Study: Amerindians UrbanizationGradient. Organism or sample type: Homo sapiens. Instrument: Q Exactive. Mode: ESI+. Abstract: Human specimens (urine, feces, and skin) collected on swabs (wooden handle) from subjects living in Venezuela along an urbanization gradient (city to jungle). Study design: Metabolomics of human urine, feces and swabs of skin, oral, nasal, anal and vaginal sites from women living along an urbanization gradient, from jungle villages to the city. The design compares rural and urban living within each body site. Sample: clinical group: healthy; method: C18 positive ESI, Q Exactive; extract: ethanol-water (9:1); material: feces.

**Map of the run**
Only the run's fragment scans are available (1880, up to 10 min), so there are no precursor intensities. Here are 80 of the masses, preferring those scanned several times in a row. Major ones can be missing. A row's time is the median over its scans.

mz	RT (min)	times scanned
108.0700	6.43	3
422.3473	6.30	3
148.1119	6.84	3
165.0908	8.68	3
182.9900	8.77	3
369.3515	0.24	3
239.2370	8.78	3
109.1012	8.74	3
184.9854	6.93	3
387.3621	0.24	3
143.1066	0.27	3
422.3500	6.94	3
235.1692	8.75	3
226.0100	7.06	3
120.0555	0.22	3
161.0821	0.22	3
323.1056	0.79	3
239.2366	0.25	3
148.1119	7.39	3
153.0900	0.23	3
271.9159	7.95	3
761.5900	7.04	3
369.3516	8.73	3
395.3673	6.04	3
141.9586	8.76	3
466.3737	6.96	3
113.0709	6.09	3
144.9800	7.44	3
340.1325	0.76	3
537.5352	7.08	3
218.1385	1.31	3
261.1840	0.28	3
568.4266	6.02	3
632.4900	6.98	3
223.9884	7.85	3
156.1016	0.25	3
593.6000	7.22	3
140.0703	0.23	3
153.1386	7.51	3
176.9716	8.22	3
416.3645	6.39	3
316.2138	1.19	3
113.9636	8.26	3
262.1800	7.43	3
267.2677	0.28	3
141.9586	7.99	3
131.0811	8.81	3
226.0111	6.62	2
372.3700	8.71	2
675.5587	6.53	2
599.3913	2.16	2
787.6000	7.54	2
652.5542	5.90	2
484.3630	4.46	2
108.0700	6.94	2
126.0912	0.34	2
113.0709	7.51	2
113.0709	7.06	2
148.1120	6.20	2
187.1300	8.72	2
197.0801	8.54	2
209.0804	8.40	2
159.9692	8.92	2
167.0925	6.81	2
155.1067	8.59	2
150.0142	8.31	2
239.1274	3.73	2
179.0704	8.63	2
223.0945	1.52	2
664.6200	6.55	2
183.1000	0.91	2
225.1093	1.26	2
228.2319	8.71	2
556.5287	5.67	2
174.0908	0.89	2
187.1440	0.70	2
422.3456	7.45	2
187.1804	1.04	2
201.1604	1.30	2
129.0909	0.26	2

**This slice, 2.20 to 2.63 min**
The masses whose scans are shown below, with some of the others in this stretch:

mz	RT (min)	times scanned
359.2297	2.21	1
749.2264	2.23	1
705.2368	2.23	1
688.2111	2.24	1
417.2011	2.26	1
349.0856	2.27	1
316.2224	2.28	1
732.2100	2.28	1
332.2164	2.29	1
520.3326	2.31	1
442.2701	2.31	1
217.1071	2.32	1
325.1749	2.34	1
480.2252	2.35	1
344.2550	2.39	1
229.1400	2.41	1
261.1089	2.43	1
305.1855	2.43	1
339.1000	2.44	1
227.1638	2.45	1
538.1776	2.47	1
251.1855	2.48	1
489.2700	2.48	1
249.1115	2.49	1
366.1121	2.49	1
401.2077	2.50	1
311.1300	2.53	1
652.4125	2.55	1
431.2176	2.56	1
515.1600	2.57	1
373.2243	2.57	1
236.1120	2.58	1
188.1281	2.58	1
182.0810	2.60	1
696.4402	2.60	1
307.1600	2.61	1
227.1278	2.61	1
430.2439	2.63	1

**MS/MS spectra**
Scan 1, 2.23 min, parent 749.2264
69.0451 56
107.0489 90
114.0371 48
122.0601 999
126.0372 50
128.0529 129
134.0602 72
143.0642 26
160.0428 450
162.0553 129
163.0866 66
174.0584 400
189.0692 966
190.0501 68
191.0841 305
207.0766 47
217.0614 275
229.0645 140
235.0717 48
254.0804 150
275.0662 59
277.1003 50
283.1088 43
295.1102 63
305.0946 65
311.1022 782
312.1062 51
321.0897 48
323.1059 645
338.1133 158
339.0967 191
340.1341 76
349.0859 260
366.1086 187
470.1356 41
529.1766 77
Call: [M+H]+ of C32H40N6O11S2; a weak lead is CC1(C)SC(C(NC(=O)C(NC(=O)C(NC(=O)C(N)c2ccc(O)cc2)C2NC(C(=O)O)C(C)(C)S2)c2ccc(O)cc2)C(=O)O)NC1C(=O)O or something close to it. Estimated probability 0.50.
Fragment ions:
  69.0451 C3H5N2+
  107.0489 C7H7O+
  114.0371 C5H8NS+
  122.0601 C7H8NO+
  126.0372 C6H8NS+
  128.0529 C6H10NS+
  134.0602 C8H8NO+
  160.0428 C6H10NO2S+
  162.0553 C9H8NO2+
  163.0866 C9H11N2O+
  174.0584 C7H12NO2S+
  190.0501 C10H8NO3+
  191.0841 C7H15N2O2S+
  207.0766 C10H11N2O3+
  217.0614 C11H9N2O3+
  283.1088 C16H15N2O3+
  295.1102 C14H19N2O3S+
Candidates for C32H40N6O11S2 [M+H]+, with the chance of each:
  CC1(C)SC(C(NC(=O)C(NC(=O)C(NC(=O)C(N)c2ccc(O)cc2)C2NC(C(=O)O)C(C)(C)S2)c2ccc(O)cc2)C(=O)O)NC1C(=O)O: 0.26
  CC1(C)SC(CNC(=O)C(NC(=O)C(NC(=O)C(NC(=O)O)c2ccc(O)cc2)C2NC(C(=O)O)C(C)(C)S2)c2ccc(O)cc2)NC1C(=O)O (in silico): 0.03
  none of these: 0.71

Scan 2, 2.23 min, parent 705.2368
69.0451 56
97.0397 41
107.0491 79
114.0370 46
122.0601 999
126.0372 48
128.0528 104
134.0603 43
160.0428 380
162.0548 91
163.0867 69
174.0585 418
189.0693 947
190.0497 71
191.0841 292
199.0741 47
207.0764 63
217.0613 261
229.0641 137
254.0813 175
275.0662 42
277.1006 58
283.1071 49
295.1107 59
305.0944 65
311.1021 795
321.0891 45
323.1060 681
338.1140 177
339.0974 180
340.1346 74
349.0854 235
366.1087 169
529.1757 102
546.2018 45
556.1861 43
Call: [M+H]+ of C31H40N6O9S2; a weak lead is CC1(C)SC(CNC(=O)C(NC(=O)C(NC(=O)C(N)c2ccc(O)cc2)C2NC(C(=O)O)C(C)(C)S2)c2ccc(O)cc2)NC1C(=O)O or something close to it. Estimated probability 0.51.
Fragment ions:
  69.0451 C3H5N2+
  97.0397 C4H5N2O+
  107.0491 C7H7O+
  114.0370 C5H8NS+
  122.0601 C7H8NO+
  126.0372 C6H8NS+
  128.0528 C6H10NS+
  134.0603 C8H8NO+
  160.0428 C6H10NO2S+
  162.0548 C9H8NO2+
  163.0867 C9H11N2O+
  174.0585 C7H12NO2S+
  190.0497 C10H8NO3+
  191.0841 C7H15N2O2S+
  207.0764 C10H11N2O3+
Candidates for C31H40N6O9S2 [M+H]+, with the chance of each:
  CC1(C)SC(CNC(=O)C(NC(=O)C(NC(=O)C(N)c2ccc(O)cc2)C2NC(C(=O)O)C(C)(C)S2)c2ccc(O)cc2)NC1C(=O)O: 0.38
  none of these: 0.62

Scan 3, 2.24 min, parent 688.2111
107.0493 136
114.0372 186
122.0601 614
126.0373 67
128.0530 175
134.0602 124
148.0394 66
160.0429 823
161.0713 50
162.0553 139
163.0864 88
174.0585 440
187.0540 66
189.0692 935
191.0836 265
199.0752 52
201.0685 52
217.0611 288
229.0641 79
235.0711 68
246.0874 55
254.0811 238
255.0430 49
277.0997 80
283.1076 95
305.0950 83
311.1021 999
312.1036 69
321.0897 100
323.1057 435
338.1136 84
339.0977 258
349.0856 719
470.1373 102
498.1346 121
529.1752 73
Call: Composition C31H38N5O9S2+; not identified further. This ion alone may not settle the call. Estimated probability 0.94.
Fragment ions:
  107.0493 C7H7O+
  114.0372 C5H8NS+
  122.0601 C7H8NO+
  126.0373 C6H8NS+
  128.0530 C6H10NS+
  134.0602 C8H8NO+
  148.0394 C8H6NO2+
  160.0429 C6H10NO2S+
  161.0713 C9H9N2O+
  162.0553 C9H8NO2+
  163.0864 C9H11N2O+
  174.0585 C7H12NO2S+
  201.0685 C8H13N2O2S+
  235.0711 C11H11N2O4+

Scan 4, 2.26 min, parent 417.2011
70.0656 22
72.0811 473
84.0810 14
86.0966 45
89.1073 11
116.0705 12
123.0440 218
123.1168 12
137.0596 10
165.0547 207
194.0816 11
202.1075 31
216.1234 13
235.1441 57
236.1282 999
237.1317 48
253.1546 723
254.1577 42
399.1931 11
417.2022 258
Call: Ion C22H29N2O6+, likely [M+H]+ of C22H28N2O6; structure open. Estimated probability 0.99.
Fragment ions:
  72.0811 C4H10N+
  86.0966 C5H12N+
  123.0440 C7H7O2+
  165.0547 C9H9O3+
  235.1441 C13H19N2O2+
  236.1282 C13H18NO3+
  253.1546 C13H21N2O3+
  417.2022 C22H29N2O6+ precursor
Candidates for C22H28N2O6 [M+H]+, with the chance of each:
  O=C(CCc1ccc(O)c(O)c1)NCCCCNC(=O)CCc1ccc(O)c(O)c1 (in silico): 0.20
  O=C(CCc1ccc(O)cc1O)NCCCCNC(=O)CCc1ccc(O)cc1O: 0.04
  none of these: 0.76

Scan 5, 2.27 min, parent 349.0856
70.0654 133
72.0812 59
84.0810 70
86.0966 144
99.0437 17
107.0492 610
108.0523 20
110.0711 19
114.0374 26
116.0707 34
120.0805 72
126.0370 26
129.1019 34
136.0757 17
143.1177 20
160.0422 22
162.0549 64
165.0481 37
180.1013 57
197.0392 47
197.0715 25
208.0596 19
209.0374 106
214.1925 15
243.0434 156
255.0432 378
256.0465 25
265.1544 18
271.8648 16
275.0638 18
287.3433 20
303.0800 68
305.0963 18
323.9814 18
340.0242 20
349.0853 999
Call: Ion C16H17N2O5S+, likely [M+H]+ of C16H16N2O5S; structure open. Estimated probability 0.92.
Fragment ions:
  70.0654 C4H8N+
  72.0812 C4H10N+
  84.0810 C5H10N+
  107.0492 C7H7O+
  114.0374 C5H8NS+
  116.0707 C5H10NO2+
  120.0805 C8H10N+
  126.0370 C6H8NS+
  162.0549 C9H8NO2+
  165.0481 C8H9N2S+
  180.1013 C10H14NO2+
  197.0715 C12H9N2O+
  209.0374 C9H9N2O2S+
  243.0434 C9H11N2O4S+
  255.0432 C10H11N2O4S+ (loss of C6H6O)
  303.0800 C15H15N2O3S+ (loss of CH2O2)
  349.0853 C16H17N2O5S+ precursor
Candidates for C16H16N2O5S [M+H]+, with the chance of each:
  CC1(C)SC(=C2N=C(Cc3ccc(O)cc3)OC2=O)NC1C(=O)O (in silico): 0.12
  none of these: 0.88

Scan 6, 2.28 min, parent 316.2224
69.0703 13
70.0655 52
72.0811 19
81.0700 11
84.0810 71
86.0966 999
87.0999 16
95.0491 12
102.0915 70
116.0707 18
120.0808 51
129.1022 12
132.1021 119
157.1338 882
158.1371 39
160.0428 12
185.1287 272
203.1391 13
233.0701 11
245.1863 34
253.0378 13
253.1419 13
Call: Ion C15H30N3O4+, likely [M+H]+ of C15H29N3O4; structure open. Estimated probability 0.99.
Fragment ions:
  70.0655 C4H8N+
  84.0810 C5H10N+
  86.0966 C5H12N+
  102.0915 C5H12NO+
  120.0808 C8H10N+
  132.1021 C6H14NO2+
  157.1338 C8H17N2O+
  185.1287 C9H17N2O2+
Candidates for C15H29N3O4 [M+H]+, with the chance of each:
  Ala-Ile-Ile, CCC(C)C(NC(=O)C(NC(=O)C(C)N)C(C)CC)C(=O)O: 0.08
  Ala-Ile-Leu, CCC(C)C(NC(=O)C(C)N)C(=O)NC(CC(C)C)C(=O)O: 0.06
  Ala-Leu-Ile, CCC(C)C(NC(=O)C(CC(C)C)NC(=O)C(C)N)C(=O)O: 0.05
  Ala-Leu-Leu, CC(C)CC(NC(=O)C(CC(C)C)NC(=O)C(C)N)C(=O)O: 0.03
  none of these: 0.78

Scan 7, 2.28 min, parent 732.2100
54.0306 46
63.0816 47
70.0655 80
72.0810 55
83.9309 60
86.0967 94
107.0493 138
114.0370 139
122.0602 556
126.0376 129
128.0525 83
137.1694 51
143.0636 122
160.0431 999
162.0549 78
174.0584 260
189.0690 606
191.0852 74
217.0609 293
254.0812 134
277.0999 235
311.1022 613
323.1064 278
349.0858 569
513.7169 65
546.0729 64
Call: Ranked ion formulas (unconfirmed): C26H42N3O19S+ 0.50; C19H47N3O22PS+ 0.49. If right, neutral C26H41N3O19S, [M+H]+. Under C26H42N3O19S+: fragment formulas: 546.0729 C12H24N3O19S+, 311.1022 C17H15N2O4+, 217.0609 C11H9N2O3+, 174.0584 C7H12NO2S+, 162.0549 C9H8NO2+, 160.0431 C6H10NO2S+, 143.0636 C6H11N2S+, 128.0525 C6H10NS+, 126.0376 C6H8NS+, 122.0602 C7H8NO+, 114.0370 C5H8NS+, 107.0493 C7H7O+, 86.0967 C5H12N+, 72.0810 C4H10N+, 70.0655 C4H8N+.

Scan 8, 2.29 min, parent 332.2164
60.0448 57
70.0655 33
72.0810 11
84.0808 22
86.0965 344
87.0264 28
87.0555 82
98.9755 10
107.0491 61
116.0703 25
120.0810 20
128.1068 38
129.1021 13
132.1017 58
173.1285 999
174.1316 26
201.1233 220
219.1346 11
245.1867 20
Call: Ion C15H30N3O5+, likely [M+H]+ of C15H29N3O5; structure open. Estimated probability 0.99.
Fragment ions:
  60.0448 C2H6NO+
  86.0965 C5H12N+
  87.0555 C3H7N2O+
  107.0491 C7H7O+
  132.1017 C6H14NO2+
  173.1285 C8H17N2O2+
  201.1233 C9H17N2O3+
Candidates for C15H29N3O5 [M+H]+, with the chance of each:
  Ser-Ile-Ile, CCC(C)C(NC(=O)C(NC(=O)C(N)CO)C(C)CC)C(=O)O: 0.16
  Ser-Ile-Leu, CCC(C)C(NC(=O)C(N)CO)C(=O)NC(CC(C)C)C(=O)O: 0.10
  Ser-Leu-Leu, CC(C)CC(NC(=O)C(CC(C)C)NC(=O)C(N)CO)C(=O)O: 0.04
  Ser-Leu-Ile, CCC(C)C(NC(=O)C(CC(C)C)NC(=O)C(N)CO)C(=O)O: 0.04
  none of these: 0.66

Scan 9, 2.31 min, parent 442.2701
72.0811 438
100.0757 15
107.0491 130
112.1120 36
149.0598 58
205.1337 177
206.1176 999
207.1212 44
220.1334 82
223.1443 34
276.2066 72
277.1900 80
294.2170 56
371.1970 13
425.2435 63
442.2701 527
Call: Ion C25H36N3O4+, likely [M+H]+ of C25H35N3O4; structure open. Estimated probability 0.97.
Fragment ions:
  72.0811 C4H10N+
  107.0491 C7H7O+
  149.0598 C9H9O2+
  205.1337 C12H17N2O+
  206.1176 C12H16NO2+
  220.1334 C13H18NO2+
  276.2066 C16H26N3O+
  277.1900 C16H25N2O2+
  294.2170 C16H28N3O2+
  425.2435 C25H33N2O4+ (loss of NH3)
  442.2701 C25H36N3O4+ precursor
Candidates for C25H35N3O4 [M+H]+, with the chance of each:
  NCCCCN(CCCNC(=O)CCc1ccc(O)cc1)C(=O)CCc1ccc(O)cc1 (in silico): 0.17
  O=C(CCc1ccc(O)cc1)NCCCCNCCCNC(=O)CCc1ccc(O)cc1 (in silico): 0.03
  none of these: 0.80

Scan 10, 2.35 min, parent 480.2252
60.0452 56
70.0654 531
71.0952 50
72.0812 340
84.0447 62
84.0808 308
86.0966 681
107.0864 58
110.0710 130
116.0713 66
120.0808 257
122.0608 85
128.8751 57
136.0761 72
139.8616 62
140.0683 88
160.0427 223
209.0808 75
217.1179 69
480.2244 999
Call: Elutes with scan 9, and the two masses fit one molecule, C25H35N3O4, as [M+H]+ there and [M+K]+ here. Without that clue: Best ion formula, uncertain: C24H34NO9+. This scan alone may not settle the call. Estimated probability 0.81.
Fragment ions:
  107.0864 C8H11+
  209.0808 C11H13O4+
  480.2244 C24H34NO9+ precursor

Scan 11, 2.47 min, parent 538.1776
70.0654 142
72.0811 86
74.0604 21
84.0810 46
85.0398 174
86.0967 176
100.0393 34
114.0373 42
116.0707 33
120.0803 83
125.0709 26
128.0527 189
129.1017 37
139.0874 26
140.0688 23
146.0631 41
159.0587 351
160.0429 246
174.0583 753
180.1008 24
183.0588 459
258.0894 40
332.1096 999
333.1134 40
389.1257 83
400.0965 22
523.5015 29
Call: Ion C23H32N5O6S2+, likely [M+H]+ of C23H31N5O6S2; structure open. Estimated probability 0.89.
Fragment ions:
  70.0654 C4H8N+
  72.0811 C4H10N+
  84.0810 C5H10N+
  85.0398 C3H5N2O+
  86.0967 C5H12N+
  114.0373 C5H8NS+
  120.0803 C8H10N+
  128.0527 C6H10NS+
  146.0631 C6H12NOS+
  159.0587 C6H11N2OS+
  160.0429 C6H10NO2S+
  174.0583 C7H12NO2S+
  183.0588 C8H11N2OS+
Candidates for C23H31N5O6S2 [M+H]+, with the chance of each:
  CC1(C)SC(CNC(=O)C2N3C(=O)C(NC(=O)C(N)c4ccc(O)cc4)C3SC2(C)C)NC1C(=O)O (in silico): 0.23
  none of these: 0.77

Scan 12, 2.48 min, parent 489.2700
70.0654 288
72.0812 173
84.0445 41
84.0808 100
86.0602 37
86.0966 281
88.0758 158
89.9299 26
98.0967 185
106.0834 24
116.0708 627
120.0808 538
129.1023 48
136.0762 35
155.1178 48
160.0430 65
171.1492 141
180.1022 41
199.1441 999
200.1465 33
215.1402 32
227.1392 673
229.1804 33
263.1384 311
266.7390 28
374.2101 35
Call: Best ion formula, uncertain: C25H37N4O6+. Estimated probability 0.64.
Fragment ions:
  70.0654 C4H8N+
  72.0812 C4H10N+
  84.0445 C4H6NO+
  84.0808 C5H10N+
  86.0966 C5H12N+
  88.0758 C4H10NO+
  98.0967 C6H12N+
  116.0708 C5H10NO2+
  120.0808 C8H10N+
  129.1023 C6H13N2O+
  155.1178 C8H15N2O+
  171.1492 C9H19N2O+
  180.1022 C10H14NO2+
  199.1441 C10H19N2O2+
  227.1392 C11H19N2O3+
  263.1384 C14H19N2O3+

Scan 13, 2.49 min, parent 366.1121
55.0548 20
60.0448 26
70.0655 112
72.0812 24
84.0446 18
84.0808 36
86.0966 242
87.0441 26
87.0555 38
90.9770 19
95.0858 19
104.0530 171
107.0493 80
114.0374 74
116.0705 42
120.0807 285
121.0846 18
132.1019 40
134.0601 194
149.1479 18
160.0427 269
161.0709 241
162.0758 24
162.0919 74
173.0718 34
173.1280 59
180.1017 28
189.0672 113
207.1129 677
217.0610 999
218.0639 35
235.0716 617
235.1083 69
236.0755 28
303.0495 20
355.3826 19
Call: Best ion formula, uncertain: C16H20N3O5S+. Estimated probability 0.57.
Fragment ions:
  70.0655 C4H8N+
  86.0966 C5H12N+
  104.0530 C4H10NS+
  107.0493 C7H7O+
  114.0374 C5H8NS+
  116.0705 C5H10NO2+
  120.0807 C8H10N+
  132.1019 C6H14NO2+
  134.0601 C8H8NO+
  160.0427 C6H10NO2S+
  161.0709 C9H9N2O+
  162.0919 C10H12NO+
  207.1129 C11H15N2O2+
  217.0610 C11H9N2O3+
  235.0716 C11H11N2O4+
  235.1083 C12H15N2O3+

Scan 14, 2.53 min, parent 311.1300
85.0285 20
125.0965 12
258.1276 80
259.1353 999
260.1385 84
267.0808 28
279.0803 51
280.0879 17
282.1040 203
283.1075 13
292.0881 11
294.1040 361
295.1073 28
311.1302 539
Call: [M+H]+ of C19H19ClN2, probably Desloratadine, Clc1ccc2c(c1)CCc1cccnc1C2=C1CCNCC1. Estimated probability 0.81. Likely class: Benzazepines.
Fragment ions:
  259.1353 C19H17N+•
  282.1040 C18H17ClN+ (loss of CH3N)
  294.1040 C19H17ClN+ (loss of NH3)
  311.1302 C19H20ClN2+ precursor
Candidates for C19H19ClN2 [M+H]+, with the chance of each:
  Desloratadine, Clc1ccc2c(c1)CCc1cccnc1C2=C1CCNCC1: 0.81
  Clc1ccc2c(c1)CCc1ccncc1C2=C1CCNCC1: 0.04
  none of these: 0.15

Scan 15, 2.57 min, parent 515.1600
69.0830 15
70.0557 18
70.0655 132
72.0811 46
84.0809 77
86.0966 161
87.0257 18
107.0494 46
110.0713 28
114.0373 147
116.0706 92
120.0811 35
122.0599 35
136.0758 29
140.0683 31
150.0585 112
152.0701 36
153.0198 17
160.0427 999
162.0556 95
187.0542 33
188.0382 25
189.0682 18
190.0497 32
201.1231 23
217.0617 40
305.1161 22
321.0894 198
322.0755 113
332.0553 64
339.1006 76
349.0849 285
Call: Ion C24H27N4O7S+, likely [M+H]+ of C24H26N4O7S; structure open. Estimated probability 0.80.
Fragment ions:
  70.0655 C4H8N+
  72.0811 C4H10N+
  84.0809 C5H10N+
  86.0966 C5H12N+
  107.0494 C7H7O+
  114.0373 C5H8NS+
  116.0706 C5H10NO2+
  150.0585 C5H12NO2S+
  160.0427 C6H10NO2S+
  162.0556 C9H8NO2+
  217.0617 C11H9N2O3+
  322.0755 C15H16NO5S+
  349.0849 C16H17N2O5S+
Candidates for C24H26N4O7S [M+H]+, with the chance of each:
  CC1(C)SC2C(NC(=O)C(NC(=O)C(N)c3ccc(O)cc3)c3ccc(O)cc3)C(=O)N2C1C(=O)O: 0.39
  CC1CSC2C(NC(=O)C(NC(=O)C(N)c3ccc(O)cc3)c3ccc(O)cc3)C(=O)N2C1C(=O)O (in silico): 0.05
  Cc1ncc(CO)c(C=NC(C(=O)NC2C(=O)N3C2SC(C)(C)C3C(=O)O)c2ccc(O)cc2)c1O: 0.04
  Cc1ncc(CO)c(C=NC(C(=O)NC2C(=O)N3C2SCC(C)C3C(=O)O)c2ccc(O)cc2)c1O: 0.03
  none of these: 0.49

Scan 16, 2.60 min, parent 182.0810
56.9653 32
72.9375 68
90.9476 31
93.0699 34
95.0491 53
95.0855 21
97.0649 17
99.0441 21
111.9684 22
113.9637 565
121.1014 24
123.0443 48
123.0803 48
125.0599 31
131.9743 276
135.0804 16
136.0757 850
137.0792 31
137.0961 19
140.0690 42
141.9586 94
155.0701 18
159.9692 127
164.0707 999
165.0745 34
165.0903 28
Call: Ion C9H12NO3+, likely [M+H]+ of C9H11NO3; structure open. Estimated probability 0.90.
Fragment ions:
  95.0491 C6H7O+ (loss of C3H5NO2)
  123.0443 C7H7O2+ (loss of C2H5NO)
  123.0803 C8H11O+ (loss of CHNO2)
  136.0757 C8H10NO+ (loss of CH2O2)
  164.0707 C9H10NO2+ (loss of H2O)

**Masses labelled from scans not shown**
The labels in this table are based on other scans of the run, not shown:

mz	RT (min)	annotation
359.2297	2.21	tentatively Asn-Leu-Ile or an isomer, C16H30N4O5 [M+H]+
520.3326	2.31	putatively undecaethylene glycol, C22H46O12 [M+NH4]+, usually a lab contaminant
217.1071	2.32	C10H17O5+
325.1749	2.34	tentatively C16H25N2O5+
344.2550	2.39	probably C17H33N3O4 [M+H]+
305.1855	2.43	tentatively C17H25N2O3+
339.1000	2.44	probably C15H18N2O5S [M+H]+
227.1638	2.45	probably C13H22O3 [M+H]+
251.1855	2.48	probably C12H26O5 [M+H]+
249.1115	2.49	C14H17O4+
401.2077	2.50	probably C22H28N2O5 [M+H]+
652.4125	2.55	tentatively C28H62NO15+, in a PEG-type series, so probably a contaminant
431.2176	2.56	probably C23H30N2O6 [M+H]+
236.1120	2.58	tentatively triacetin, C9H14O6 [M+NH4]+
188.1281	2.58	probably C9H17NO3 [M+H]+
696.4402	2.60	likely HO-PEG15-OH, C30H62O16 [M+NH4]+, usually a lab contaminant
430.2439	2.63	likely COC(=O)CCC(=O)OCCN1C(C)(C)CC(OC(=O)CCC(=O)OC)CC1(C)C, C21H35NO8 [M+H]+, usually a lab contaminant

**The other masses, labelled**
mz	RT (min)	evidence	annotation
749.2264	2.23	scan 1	tentatively CC1(C)SC(C(NC(=O)C(NC(=O)C(NC(=O)C(N)c2ccc(O)cc2)C2NC(C(=O)O)C(C)(C)S2)c2ccc(O)cc2)C(=O)O)NC1C(=O)O or an isomer, C32H40N6O11S2 [M+H]+
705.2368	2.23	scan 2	tentatively CC1(C)SC(CNC(=O)C(NC(=O)C(NC(=O)C(N)c2ccc(O)cc2)C2NC(C(=O)O)C(C)(C)S2)c2ccc(O)cc2)NC1C(=O)O or an isomer, C31H40N6O9S2 [M+H]+
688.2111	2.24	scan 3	probably C31H38N5O9S2+
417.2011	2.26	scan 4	probably C22H28N2O6 [M+H]+
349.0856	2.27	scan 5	probably C16H16N2O5S [M+H]+
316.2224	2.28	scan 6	probably C15H29N3O4 [M+H]+
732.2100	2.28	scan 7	unassigned
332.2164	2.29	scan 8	probably C15H29N3O5 [M+H]+
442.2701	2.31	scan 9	probably C25H35N3O4 [M+H]+
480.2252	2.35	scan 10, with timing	tentatively C24H34NO9+, though it may just be [M+K]+ of the molecule that gives 442.2701 (C25H35N3O4)
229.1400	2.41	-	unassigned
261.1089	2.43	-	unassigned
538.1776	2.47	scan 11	probably C23H31N5O6S2 [M+H]+
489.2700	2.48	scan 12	tentatively C25H37N4O6+
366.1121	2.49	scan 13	tentatively C16H20N3O5S+
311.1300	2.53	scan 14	likely Desloratadine, C19H19ClN2 [M+H]+
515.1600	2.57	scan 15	probably C24H26N4O7S [M+H]+
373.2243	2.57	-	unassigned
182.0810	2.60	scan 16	probably C9H11NO3 [M+H]+
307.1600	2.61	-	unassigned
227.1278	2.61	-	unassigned